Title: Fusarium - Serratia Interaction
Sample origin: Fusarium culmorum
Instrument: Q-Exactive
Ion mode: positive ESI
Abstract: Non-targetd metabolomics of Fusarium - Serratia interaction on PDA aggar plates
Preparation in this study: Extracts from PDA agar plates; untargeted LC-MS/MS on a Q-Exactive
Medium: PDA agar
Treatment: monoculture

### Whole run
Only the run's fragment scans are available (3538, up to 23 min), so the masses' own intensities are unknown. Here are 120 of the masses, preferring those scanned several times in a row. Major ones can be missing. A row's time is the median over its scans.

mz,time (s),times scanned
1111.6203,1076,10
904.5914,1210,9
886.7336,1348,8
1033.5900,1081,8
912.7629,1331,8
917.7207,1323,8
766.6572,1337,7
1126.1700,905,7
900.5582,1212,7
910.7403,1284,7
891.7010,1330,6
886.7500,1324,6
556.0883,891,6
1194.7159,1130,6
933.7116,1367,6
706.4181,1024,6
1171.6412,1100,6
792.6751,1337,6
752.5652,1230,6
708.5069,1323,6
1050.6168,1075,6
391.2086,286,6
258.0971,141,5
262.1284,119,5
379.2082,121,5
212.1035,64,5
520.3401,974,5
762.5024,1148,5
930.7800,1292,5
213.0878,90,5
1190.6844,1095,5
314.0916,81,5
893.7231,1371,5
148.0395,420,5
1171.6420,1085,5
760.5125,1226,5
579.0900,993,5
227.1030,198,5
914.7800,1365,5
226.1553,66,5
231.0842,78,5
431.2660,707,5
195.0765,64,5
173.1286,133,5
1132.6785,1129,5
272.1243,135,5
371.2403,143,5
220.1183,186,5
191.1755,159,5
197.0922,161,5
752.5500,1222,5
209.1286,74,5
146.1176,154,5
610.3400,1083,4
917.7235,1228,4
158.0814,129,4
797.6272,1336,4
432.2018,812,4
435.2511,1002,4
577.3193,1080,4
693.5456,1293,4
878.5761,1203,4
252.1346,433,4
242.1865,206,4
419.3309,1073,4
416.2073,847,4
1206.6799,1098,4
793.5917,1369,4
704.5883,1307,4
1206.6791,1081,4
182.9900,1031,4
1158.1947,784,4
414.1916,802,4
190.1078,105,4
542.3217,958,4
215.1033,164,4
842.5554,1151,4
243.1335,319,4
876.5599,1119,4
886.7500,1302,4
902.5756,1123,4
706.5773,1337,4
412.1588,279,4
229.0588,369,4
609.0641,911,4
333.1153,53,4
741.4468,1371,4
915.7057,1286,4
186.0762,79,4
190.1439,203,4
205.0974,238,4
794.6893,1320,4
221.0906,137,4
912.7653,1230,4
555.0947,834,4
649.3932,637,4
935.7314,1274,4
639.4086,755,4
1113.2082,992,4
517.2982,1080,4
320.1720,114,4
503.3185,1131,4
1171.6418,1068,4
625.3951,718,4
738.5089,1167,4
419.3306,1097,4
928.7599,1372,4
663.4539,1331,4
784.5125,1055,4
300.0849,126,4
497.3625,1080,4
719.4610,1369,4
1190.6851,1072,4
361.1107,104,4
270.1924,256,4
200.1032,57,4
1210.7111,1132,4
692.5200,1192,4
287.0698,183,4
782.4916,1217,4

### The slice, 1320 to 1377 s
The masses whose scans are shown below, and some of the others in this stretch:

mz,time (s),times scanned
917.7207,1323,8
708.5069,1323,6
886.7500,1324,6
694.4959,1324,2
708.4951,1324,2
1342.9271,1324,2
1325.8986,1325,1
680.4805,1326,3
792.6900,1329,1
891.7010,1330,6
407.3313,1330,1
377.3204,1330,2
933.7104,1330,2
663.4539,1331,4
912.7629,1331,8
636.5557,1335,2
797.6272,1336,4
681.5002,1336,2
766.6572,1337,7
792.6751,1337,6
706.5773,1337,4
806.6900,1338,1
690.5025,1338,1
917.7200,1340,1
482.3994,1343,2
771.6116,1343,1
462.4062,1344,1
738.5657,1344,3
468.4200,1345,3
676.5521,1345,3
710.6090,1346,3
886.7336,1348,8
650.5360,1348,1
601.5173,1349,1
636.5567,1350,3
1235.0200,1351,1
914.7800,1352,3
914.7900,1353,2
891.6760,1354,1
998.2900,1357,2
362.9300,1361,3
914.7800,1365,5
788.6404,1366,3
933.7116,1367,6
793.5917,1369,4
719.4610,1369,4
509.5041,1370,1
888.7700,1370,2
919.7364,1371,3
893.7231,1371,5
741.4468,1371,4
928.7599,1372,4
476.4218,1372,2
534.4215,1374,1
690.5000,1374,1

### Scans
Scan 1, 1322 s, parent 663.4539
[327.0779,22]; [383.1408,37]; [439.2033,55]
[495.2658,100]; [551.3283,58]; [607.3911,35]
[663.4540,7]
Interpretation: Neutral formula C42H63O4P ([M+H]+); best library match Tris(2,4-di-tert-butylphenyl)phosphate, SMILES CC(C)(C)c1ccc(OP(=O)(Oc2ccc(C(C)(C)C)cc2C(C)(C)C)Oc2ccc(C(C)(C)C)cc2C(C)(C)C)c(C(C)(C)C)c1. (Organic acids and derivatives > Organic phosphoric acids and derivatives).
Fragment ions:
383.1408 C22H24O4P+
439.2033 C26H32O4P+
495.2658 C30H40O4P+
551.3283 C34H48O4P+
607.3911 C38H56O4P+
663.4540 C42H64O4P+ (precursor)

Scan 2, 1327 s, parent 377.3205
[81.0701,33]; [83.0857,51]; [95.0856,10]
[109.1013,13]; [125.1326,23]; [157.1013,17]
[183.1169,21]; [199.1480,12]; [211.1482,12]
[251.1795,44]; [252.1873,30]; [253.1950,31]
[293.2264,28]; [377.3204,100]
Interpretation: The ion is C28H41+. Class: Steroids and steroid derivatives. Possibly formed in the source.
Fragment ions:
81.0701 C6H9+
83.0857 C6H11+
95.0856 C7H11+
109.1013 C8H13+
125.1326 C9H17+
157.1013 C12H13+
183.1169 C14H15+
199.1480 C15H19+
211.1482 C16H19+
251.1795 C19H23+
252.1873 C19H24+•
253.1950 C19H25+
293.2264 C22H29+
377.3204 C28H41+ (precursor)

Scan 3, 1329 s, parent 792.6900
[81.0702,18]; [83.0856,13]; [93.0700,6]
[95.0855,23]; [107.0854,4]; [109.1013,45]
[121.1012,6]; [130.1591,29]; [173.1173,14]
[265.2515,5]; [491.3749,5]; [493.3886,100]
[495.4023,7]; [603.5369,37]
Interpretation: Fragments with one fitting formula: 130.1591 C8H20N+, 121.1012 C9H13+, 109.1013 C8H13+, 95.0855 C7H11+, 93.0700 C7H9+, 83.0856 C6H11+, 81.0702 C6H9+.

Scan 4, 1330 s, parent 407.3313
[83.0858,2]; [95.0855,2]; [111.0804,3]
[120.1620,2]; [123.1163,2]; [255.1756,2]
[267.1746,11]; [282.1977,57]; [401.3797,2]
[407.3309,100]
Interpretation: Level 4: C29H43O+.
Fragment ions:
83.0858 C6H11+
111.0804 C7H11O+
267.1746 C19H23O+
282.1977 C20H26O+•
407.3309 C29H43O+ (precursor)

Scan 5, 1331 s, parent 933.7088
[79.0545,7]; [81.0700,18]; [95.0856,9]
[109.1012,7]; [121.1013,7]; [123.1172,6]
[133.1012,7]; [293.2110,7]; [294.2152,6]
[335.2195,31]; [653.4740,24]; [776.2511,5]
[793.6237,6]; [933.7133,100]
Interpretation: Fragments with one fitting formula: 133.1012 C10H13+, 123.1172 C9H15+, 121.1013 C9H13+, 109.1012 C8H13+, 95.0856 C7H11+, 81.0700 C6H9+, 79.0545 C6H7+.

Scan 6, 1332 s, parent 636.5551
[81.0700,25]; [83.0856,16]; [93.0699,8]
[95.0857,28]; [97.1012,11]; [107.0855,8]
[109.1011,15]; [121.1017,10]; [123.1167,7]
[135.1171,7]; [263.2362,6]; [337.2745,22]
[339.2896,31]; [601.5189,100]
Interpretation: [M+NH4]+ of DG 18:1_18:2, C39H70O5 (rule-based lipid annotation).
Fragment ions:
81.0700 C6H9+
83.0856 C6H11+
93.0699 C7H9+
95.0857 C7H11+
97.1012 C7H13+
107.0855 C8H11+
109.1011 C8H13+
121.1017 C9H13+
123.1167 C9H15+
135.1171 C10H15+
263.2362 C18H31O+
337.2745 C21H37O3+
339.2896 C21H39O3+
601.5189 C39H69O4+

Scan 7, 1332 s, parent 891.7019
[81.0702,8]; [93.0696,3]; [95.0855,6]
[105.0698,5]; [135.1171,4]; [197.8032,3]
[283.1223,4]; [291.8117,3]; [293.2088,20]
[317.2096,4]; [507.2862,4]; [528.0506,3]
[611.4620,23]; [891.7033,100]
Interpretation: Tentative composition C55H96NaO7+.
Fragment ions:
81.0702 C6H9+
93.0696 C7H9+
95.0855 C7H11+
105.0698 C8H9+
135.1171 C10H15+
293.2088 C16H30NaO3+
611.4620 C37H64NaO5+
891.7033 C55H96NaO7+ (precursor)

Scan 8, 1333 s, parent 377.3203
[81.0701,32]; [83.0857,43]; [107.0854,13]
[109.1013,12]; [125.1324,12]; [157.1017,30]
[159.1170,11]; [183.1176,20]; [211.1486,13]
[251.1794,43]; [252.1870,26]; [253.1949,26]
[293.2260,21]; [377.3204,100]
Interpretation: The ion is C28H41+. Class: Steroids and steroid derivatives. Possibly formed in the source.
Fragment ions:
81.0701 C6H9+
83.0857 C6H11+
107.0854 C8H11+
109.1013 C8H13+
125.1324 C9H17+
157.1017 C12H13+
159.1170 C12H15+
183.1176 C14H15+
211.1486 C16H19+
251.1794 C19H23+
252.1870 C19H24+•
253.1949 C19H25+
293.2260 C22H29+
377.3204 C28H41+ (precursor)

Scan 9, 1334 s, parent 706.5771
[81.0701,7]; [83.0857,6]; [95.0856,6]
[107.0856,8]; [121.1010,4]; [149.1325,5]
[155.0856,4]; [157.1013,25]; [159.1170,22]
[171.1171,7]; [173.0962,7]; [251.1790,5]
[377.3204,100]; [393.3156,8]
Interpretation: Ion C46H76NO4+, likely [M+NH4]+ of C46H72O4; structure open.
Fragment ions:
81.0701 C6H9+
83.0857 C6H11+
95.0856 C7H11+
107.0856 C8H11+
121.1010 C9H13+
149.1325 C11H17+
155.0856 C12H11+
157.1013 C12H13+
159.1170 C12H15+
171.1171 C13H15+
173.0962 C12H13O+
251.1790 C19H23+
377.3204 C28H41+
393.3156 C28H41O+
Chance of each structure for C46H72O4 [M+NH4]+:
CCC=CCC=CCC=CCCCCCCCC(=O)OC1CCC2(C)C3CCC4(C)C(C(C)C=CC(C)C(C)C)CCC4C34C=CC2(C1)OO4 (in silico): 0.16
none of these: 0.84

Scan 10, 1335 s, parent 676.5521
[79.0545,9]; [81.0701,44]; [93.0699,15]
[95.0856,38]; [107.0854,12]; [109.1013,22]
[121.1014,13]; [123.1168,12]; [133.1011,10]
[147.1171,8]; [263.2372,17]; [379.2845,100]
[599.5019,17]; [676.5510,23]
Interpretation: Tentative composition C41H74NO6+.
Fragment ions:
79.0545 C6H7+
81.0701 C6H9+
93.0699 C7H9+
95.0856 C7H11+
107.0854 C8H11+
109.1013 C8H13+
121.1014 C9H13+
123.1168 C9H15+
133.1011 C10H13+
147.1171 C11H15+
263.2372 C18H31O+
379.2845 C23H39O4+
599.5019 C39H67O4+
676.5510 C41H74NO6+ (precursor)

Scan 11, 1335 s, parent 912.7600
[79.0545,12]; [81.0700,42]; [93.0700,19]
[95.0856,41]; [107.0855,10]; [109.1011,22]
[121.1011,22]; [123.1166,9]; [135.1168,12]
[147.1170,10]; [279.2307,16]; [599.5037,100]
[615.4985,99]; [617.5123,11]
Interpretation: Tentative composition C57H102NO7+.
Fragment ions:
79.0545 C6H7+
81.0700 C6H9+
93.0700 C7H9+
95.0856 C7H11+
107.0855 C8H11+
109.1011 C8H13+
121.1011 C9H13+
123.1166 C9H15+
135.1168 C10H15+
147.1170 C11H15+
279.2307 C18H31O2+
599.5037 C39H67O4+
615.4985 C39H67O5+
617.5123 C39H69O5+

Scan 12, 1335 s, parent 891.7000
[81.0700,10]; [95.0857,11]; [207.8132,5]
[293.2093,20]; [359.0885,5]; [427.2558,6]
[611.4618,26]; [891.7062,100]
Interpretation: Tentative composition C55H96NaO7+.
Fragment ions:
81.0700 C6H9+
95.0857 C7H11+
293.2093 C16H30NaO3+
611.4618 C37H64NaO5+
891.7062 C55H96NaO7+ (precursor)

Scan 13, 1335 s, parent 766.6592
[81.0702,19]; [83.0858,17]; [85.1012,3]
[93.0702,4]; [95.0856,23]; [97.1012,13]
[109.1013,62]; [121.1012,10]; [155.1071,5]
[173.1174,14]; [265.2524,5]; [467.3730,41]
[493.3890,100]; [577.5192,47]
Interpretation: Tentative composition C46H88NO7+.
Fragment ions:
81.0702 C6H9+
83.0858 C6H11+
93.0702 C7H9+
95.0856 C7H11+
97.1012 C7H13+
109.1013 C8H13+
121.1012 C9H13+
155.1071 C9H15O2+
173.1174 C9H17O3+
265.2524 C18H33O+
467.3730 C28H51O5+
493.3890 C30H53O5+
577.5192 C37H69O4+

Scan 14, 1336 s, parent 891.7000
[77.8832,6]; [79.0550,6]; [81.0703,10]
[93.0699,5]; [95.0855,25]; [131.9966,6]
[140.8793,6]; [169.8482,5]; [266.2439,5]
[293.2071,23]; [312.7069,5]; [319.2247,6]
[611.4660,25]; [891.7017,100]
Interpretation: Tentative composition C55H96NaO7+.
Fragment ions:
79.0550 C6H7+
81.0703 C6H9+
93.0699 C7H9+
95.0855 C7H11+
319.2247 C18H32NaO3+
891.7017 C55H96NaO7+ (precursor)

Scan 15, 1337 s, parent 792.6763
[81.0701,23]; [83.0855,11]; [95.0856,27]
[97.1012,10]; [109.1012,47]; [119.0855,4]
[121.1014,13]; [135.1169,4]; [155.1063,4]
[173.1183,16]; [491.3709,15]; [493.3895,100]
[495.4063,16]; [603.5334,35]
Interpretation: Tentative composition C48H90NO7+.
Fragment ions:
81.0701 C6H9+
83.0855 C6H11+
95.0856 C7H11+
97.1012 C7H13+
109.1012 C8H13+
119.0855 C9H11+
121.1014 C9H13+
135.1169 C10H15+
155.1063 C9H15O2+
173.1183 C9H17O3+
491.3709 C30H51O5+
493.3895 C30H53O5+
495.4063 C30H55O5+
603.5334 C39H71O4+

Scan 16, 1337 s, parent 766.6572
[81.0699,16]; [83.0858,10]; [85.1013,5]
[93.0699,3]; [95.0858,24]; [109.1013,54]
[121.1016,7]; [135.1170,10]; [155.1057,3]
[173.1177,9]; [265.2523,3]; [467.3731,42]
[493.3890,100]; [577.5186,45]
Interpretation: Tentative composition C46H88NO7+.
Fragment ions:
81.0699 C6H9+
83.0858 C6H11+
85.1013 C6H13+
95.0858 C7H11+
109.1013 C8H13+
121.1016 C9H13+
135.1170 C10H15+
173.1177 C9H17O3+
467.3731 C28H51O5+
493.3890 C30H53O5+
577.5186 C37H69O4+

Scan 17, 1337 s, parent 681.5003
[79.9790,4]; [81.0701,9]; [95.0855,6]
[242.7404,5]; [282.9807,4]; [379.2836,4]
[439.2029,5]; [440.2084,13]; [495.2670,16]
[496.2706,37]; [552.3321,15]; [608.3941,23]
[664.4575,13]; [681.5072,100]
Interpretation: Fragments with one fitting formula: 95.0855 C7H11+, 81.0701 C6H9+.

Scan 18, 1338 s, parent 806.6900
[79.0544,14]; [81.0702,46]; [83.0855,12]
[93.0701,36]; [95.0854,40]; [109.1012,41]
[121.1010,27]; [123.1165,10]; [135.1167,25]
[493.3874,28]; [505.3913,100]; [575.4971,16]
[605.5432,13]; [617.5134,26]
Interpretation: Fragments with one fitting formula: 135.1167 C10H15+, 123.1165 C9H15+, 121.1010 C9H13+, 109.1012 C8H13+, 95.0854 C7H11+, 93.0701 C7H9+, 83.0855 C6H11+, 81.0702 C6H9+, 79.0544 C6H7+.

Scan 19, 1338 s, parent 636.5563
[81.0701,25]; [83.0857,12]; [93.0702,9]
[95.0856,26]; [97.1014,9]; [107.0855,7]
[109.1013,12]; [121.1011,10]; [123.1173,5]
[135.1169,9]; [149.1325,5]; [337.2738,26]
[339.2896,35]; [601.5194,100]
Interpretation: Lipid: DG 18:1_18:2 (C39H70O5, [M+NH4]+).
Fragment ions:
81.0701 C6H9+
83.0857 C6H11+
93.0702 C7H9+
95.0856 C7H11+
97.1014 C7H13+
107.0855 C8H11+
109.1013 C8H13+
121.1011 C9H13+
123.1173 C9H15+
135.1169 C10H15+
149.1325 C11H17+
337.2738 C21H37O3+
339.2896 C21H39O3+
601.5194 C39H69O4+

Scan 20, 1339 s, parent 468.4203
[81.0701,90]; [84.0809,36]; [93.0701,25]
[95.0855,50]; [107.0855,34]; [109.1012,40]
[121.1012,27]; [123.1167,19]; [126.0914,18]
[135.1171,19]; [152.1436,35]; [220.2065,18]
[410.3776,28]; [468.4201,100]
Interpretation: Ion C32H54NO+, likely [M+H]+ of C32H53NO; structure open. Class: Prenol lipids.
Fragment ions:
81.0701 C6H9+
84.0809 C5H10N+
93.0701 C7H9+
95.0855 C7H11+
107.0855 C8H11+
109.1012 C8H13+
121.1012 C9H13+
123.1167 C9H15+
126.0914 C7H12NO+
135.1171 C10H15+
152.1436 C10H18N+
220.2065 C15H26N+
410.3776 C29H48N+
468.4201 C32H54NO+ (precursor)

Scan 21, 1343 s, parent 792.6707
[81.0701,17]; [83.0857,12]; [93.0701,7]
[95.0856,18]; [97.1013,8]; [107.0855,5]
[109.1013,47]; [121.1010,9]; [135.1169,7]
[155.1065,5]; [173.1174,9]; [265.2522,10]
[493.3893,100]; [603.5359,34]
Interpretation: Tentative composition C48H90NO7+.
Fragment ions:
81.0701 C6H9+
83.0857 C6H11+
93.0701 C7H9+
95.0856 C7H11+
97.1013 C7H13+
107.0855 C8H11+
109.1013 C8H13+
121.1010 C9H13+
135.1169 C10H15+
155.1065 C9H15O2+
173.1174 C9H17O3+
265.2522 C18H33O+
493.3893 C30H53O5+
603.5359 C39H71O4+

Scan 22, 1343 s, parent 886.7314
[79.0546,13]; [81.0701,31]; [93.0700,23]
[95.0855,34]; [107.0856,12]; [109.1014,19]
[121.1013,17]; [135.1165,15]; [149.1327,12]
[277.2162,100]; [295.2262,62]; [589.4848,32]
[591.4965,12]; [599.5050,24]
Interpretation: Fragments with one fitting formula: 149.1327 C11H17+, 135.1165 C10H15+, 121.1013 C9H13+, 109.1014 C8H13+, 107.0856 C8H11+, 95.0855 C7H11+, 93.0700 C7H9+, 81.0701 C6H9+, 79.0546 C6H7+.

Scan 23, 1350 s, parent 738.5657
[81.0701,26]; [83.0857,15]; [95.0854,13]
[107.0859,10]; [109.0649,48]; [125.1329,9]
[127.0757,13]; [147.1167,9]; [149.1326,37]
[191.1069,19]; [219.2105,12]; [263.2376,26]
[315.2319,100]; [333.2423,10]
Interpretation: Candidate ion formulas, none certain: C46H76NO6+ 0.54. Top candidate: [M+NH4]+ of C46H72O6. Assuming C46H76NO6+: fragments: 333.2423 C21H33O3+, 315.2319 C21H31O2+, 263.2376 C18H31O+, 219.2105 C16H27+, 191.1069 C12H15O2+, 149.1326 C11H17+, 147.1167 C11H15+, 127.0757 C7H11O2+, 125.1329 C9H17+, 109.0649 C7H9O+, 107.0859 C8H11+, 95.0854 C7H11+, 83.0857 C6H11+, 81.0701 C6H9+.

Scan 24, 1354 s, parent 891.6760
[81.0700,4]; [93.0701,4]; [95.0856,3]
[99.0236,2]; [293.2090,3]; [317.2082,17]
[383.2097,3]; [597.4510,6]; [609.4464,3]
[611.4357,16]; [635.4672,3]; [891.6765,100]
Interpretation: Fragments with one fitting formula: 95.0856 C7H11+, 93.0701 C7H9+, 81.0700 C6H9+.

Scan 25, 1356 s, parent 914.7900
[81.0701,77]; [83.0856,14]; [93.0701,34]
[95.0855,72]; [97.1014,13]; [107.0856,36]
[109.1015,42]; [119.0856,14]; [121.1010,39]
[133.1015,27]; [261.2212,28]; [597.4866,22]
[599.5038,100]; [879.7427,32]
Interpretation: Fragments with one fitting formula: 133.1015 C10H13+, 121.1010 C9H13+, 119.0856 C9H11+, 109.1015 C8H13+, 107.0856 C8H11+, 97.1014 C7H13+, 95.0855 C7H11+, 93.0701 C7H9+, 83.0856 C6H11+, 81.0701 C6H9+.

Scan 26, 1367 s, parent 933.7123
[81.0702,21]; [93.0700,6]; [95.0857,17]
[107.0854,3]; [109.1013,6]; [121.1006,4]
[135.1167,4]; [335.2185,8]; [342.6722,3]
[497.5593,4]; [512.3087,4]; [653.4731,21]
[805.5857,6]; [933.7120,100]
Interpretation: Tentative composition C57H98NaO8+.
Fragment ions:
81.0702 C6H9+
93.0700 C7H9+
95.0857 C7H11+
107.0854 C8H11+
109.1013 C8H13+
121.1006 C9H13+
135.1167 C10H15+
335.2185 C18H32NaO4+
653.4731 C39H66NaO6+
933.7120 C57H98NaO8+ (precursor)

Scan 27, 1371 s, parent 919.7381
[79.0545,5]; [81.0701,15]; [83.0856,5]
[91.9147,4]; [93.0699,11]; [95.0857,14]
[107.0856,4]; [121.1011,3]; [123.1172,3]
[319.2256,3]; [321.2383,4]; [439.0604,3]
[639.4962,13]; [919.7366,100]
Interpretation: Tentative composition C57H100NaO7+.
Fragment ions:
79.0545 C6H7+
81.0701 C6H9+
83.0856 C6H11+
93.0699 C7H9+
95.0857 C7H11+
107.0856 C8H11+
121.1011 C9H13+
123.1172 C9H15+
919.7366 C57H100NaO7+ (precursor)

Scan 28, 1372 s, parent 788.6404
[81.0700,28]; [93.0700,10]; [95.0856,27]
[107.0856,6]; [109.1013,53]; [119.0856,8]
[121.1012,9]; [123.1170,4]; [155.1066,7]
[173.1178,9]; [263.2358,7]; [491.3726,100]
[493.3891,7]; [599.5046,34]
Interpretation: Ion C48H86NO7+, likely [M+NH4]+ of C48H82O7; structure open. Class: Glycerolipids.
Fragment ions:
81.0700 C6H9+
93.0700 C7H9+
95.0856 C7H11+
107.0856 C8H11+
109.1013 C8H13+
119.0856 C9H11+
121.1012 C9H13+
123.1170 C9H15+
155.1066 C9H15O2+
173.1178 C9H17O3+
263.2358 C18H31O+
491.3726 C30H51O5+
493.3891 C30H53O5+
599.5046 C39H67O4+

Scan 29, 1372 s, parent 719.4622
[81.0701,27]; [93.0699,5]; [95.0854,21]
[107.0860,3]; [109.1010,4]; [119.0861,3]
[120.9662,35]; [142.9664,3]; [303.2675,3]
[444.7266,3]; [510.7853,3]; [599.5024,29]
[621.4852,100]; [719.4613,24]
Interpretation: Tentative composition C39H69NaO8P+.
Fragment ions:
81.0701 C6H9+
93.0699 C7H9+
95.0854 C7H11+
599.5024 C37H68NaO4+
621.4852 C39H66NaO4+
719.4613 C39H69NaO8P+ (precursor)

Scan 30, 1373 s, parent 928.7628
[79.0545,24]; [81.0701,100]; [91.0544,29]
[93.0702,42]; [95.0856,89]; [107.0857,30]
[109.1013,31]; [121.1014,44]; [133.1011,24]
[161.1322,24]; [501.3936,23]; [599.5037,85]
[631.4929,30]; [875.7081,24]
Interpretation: Tentative composition C57H102NO8+.
Fragment ions:
79.0545 C6H7+
81.0701 C6H9+
91.0544 C7H7+
93.0702 C7H9+
95.0856 C7H11+
107.0857 C8H11+
109.1013 C8H13+
121.1014 C9H13+
133.1011 C10H13+
161.1322 C12H17+
501.3936 C32H53O4+
599.5037 C39H67O4+
631.4929 C39H67O6+
875.7081 C57H95O6+

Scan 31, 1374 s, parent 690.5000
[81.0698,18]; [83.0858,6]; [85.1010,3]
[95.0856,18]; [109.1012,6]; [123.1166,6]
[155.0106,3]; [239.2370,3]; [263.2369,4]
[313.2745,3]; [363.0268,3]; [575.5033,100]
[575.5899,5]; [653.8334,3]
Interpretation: Fragments with one fitting formula: 123.1166 C9H15+, 109.1012 C8H13+, 95.0856 C7H11+, 83.0858 C6H11+, 81.0698 C6H9+.

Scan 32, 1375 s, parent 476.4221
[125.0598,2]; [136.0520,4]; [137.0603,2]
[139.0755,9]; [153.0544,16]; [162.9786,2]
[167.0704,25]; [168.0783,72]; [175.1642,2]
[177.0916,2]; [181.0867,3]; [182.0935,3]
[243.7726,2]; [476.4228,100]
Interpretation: Candidate ion formulas, none certain: C27H59NO3P+ 0.10.

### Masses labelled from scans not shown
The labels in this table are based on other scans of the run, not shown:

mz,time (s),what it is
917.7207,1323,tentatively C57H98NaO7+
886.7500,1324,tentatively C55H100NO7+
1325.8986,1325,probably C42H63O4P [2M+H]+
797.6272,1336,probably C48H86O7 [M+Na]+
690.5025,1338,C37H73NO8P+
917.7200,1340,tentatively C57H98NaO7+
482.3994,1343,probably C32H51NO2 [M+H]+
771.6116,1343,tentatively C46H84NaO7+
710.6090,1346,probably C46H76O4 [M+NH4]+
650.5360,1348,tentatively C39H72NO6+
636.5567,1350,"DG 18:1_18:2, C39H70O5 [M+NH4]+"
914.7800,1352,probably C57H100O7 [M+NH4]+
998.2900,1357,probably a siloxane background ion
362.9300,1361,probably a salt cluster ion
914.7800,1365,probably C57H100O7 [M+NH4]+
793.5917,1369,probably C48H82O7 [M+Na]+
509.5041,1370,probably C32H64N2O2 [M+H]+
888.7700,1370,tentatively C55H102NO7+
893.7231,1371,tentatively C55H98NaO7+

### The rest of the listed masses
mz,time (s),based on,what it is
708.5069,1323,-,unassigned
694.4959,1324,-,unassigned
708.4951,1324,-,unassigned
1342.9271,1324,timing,probably [2M+NH4]+ of the molecule that gives 1325.8986 (C42H63O4P)
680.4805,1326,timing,"probably [M+NH4]+ of the molecule that gives 663.4539 (putatively Tris(2,4-di-tert-butylphenyl)phosphate), usually a lab contaminant"
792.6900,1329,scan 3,unassigned
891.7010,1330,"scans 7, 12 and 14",tentatively C55H96NaO7+
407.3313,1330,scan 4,C29H43O+
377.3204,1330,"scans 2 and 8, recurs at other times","C28H41+ (perhaps background, or a peak's tail)"
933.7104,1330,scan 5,unassigned
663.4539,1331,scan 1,"putatively Tris(2,4-di-tert-butylphenyl)phosphate, C42H63O4P [M+H]+, usually a lab contaminant"
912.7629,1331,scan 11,tentatively C57H102NO7+
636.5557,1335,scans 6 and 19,"DG 18:1_18:2, C39H70O5 [M+NH4]+"
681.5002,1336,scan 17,unassigned
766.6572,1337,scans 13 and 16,tentatively C46H88NO7+
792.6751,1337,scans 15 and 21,tentatively C48H90NO7+
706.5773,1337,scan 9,probably C46H72O4 [M+NH4]+
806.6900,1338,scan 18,unassigned
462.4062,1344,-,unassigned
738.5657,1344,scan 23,unassigned
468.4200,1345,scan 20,probably C32H53NO [M+H]+
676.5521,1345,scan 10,tentatively C41H74NO6+
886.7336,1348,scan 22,unassigned
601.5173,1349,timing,probably [M+H-H2O]+ of the molecule that gives 636.5567 (DG 18:1_18:2)
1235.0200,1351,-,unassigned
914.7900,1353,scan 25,unassigned
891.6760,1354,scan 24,unassigned
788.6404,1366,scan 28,probably C48H82O7 [M+NH4]+
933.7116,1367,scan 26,tentatively C57H98NaO8+
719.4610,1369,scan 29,tentatively C39H69NaO8P+
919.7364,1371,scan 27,tentatively C57H100NaO7+
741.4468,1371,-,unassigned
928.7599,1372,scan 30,tentatively C57H102NO8+
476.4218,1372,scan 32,unassigned
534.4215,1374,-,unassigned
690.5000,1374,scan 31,unassigned

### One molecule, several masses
- At 1325 s, 2 masses probably come from one molecule, C42H63O4P: 1325.8986 [2M+H]+ and 1342.9271 [2M+NH4]+.
- At 1331 s, 2 masses probably come from one molecule, putatively Tris(2,4-di-tert-butylphenyl)phosphate (C42H63O4P), usually a lab contaminant: 663.4539 [M+H]+ and 680.4805 [M+NH4]+.
- At 1350 s, 2 masses probably come from one molecule, DG 18:1_18:2 (C39H70O5): 636.5567 [M+NH4]+ and 601.5173 [M+H-H2O]+.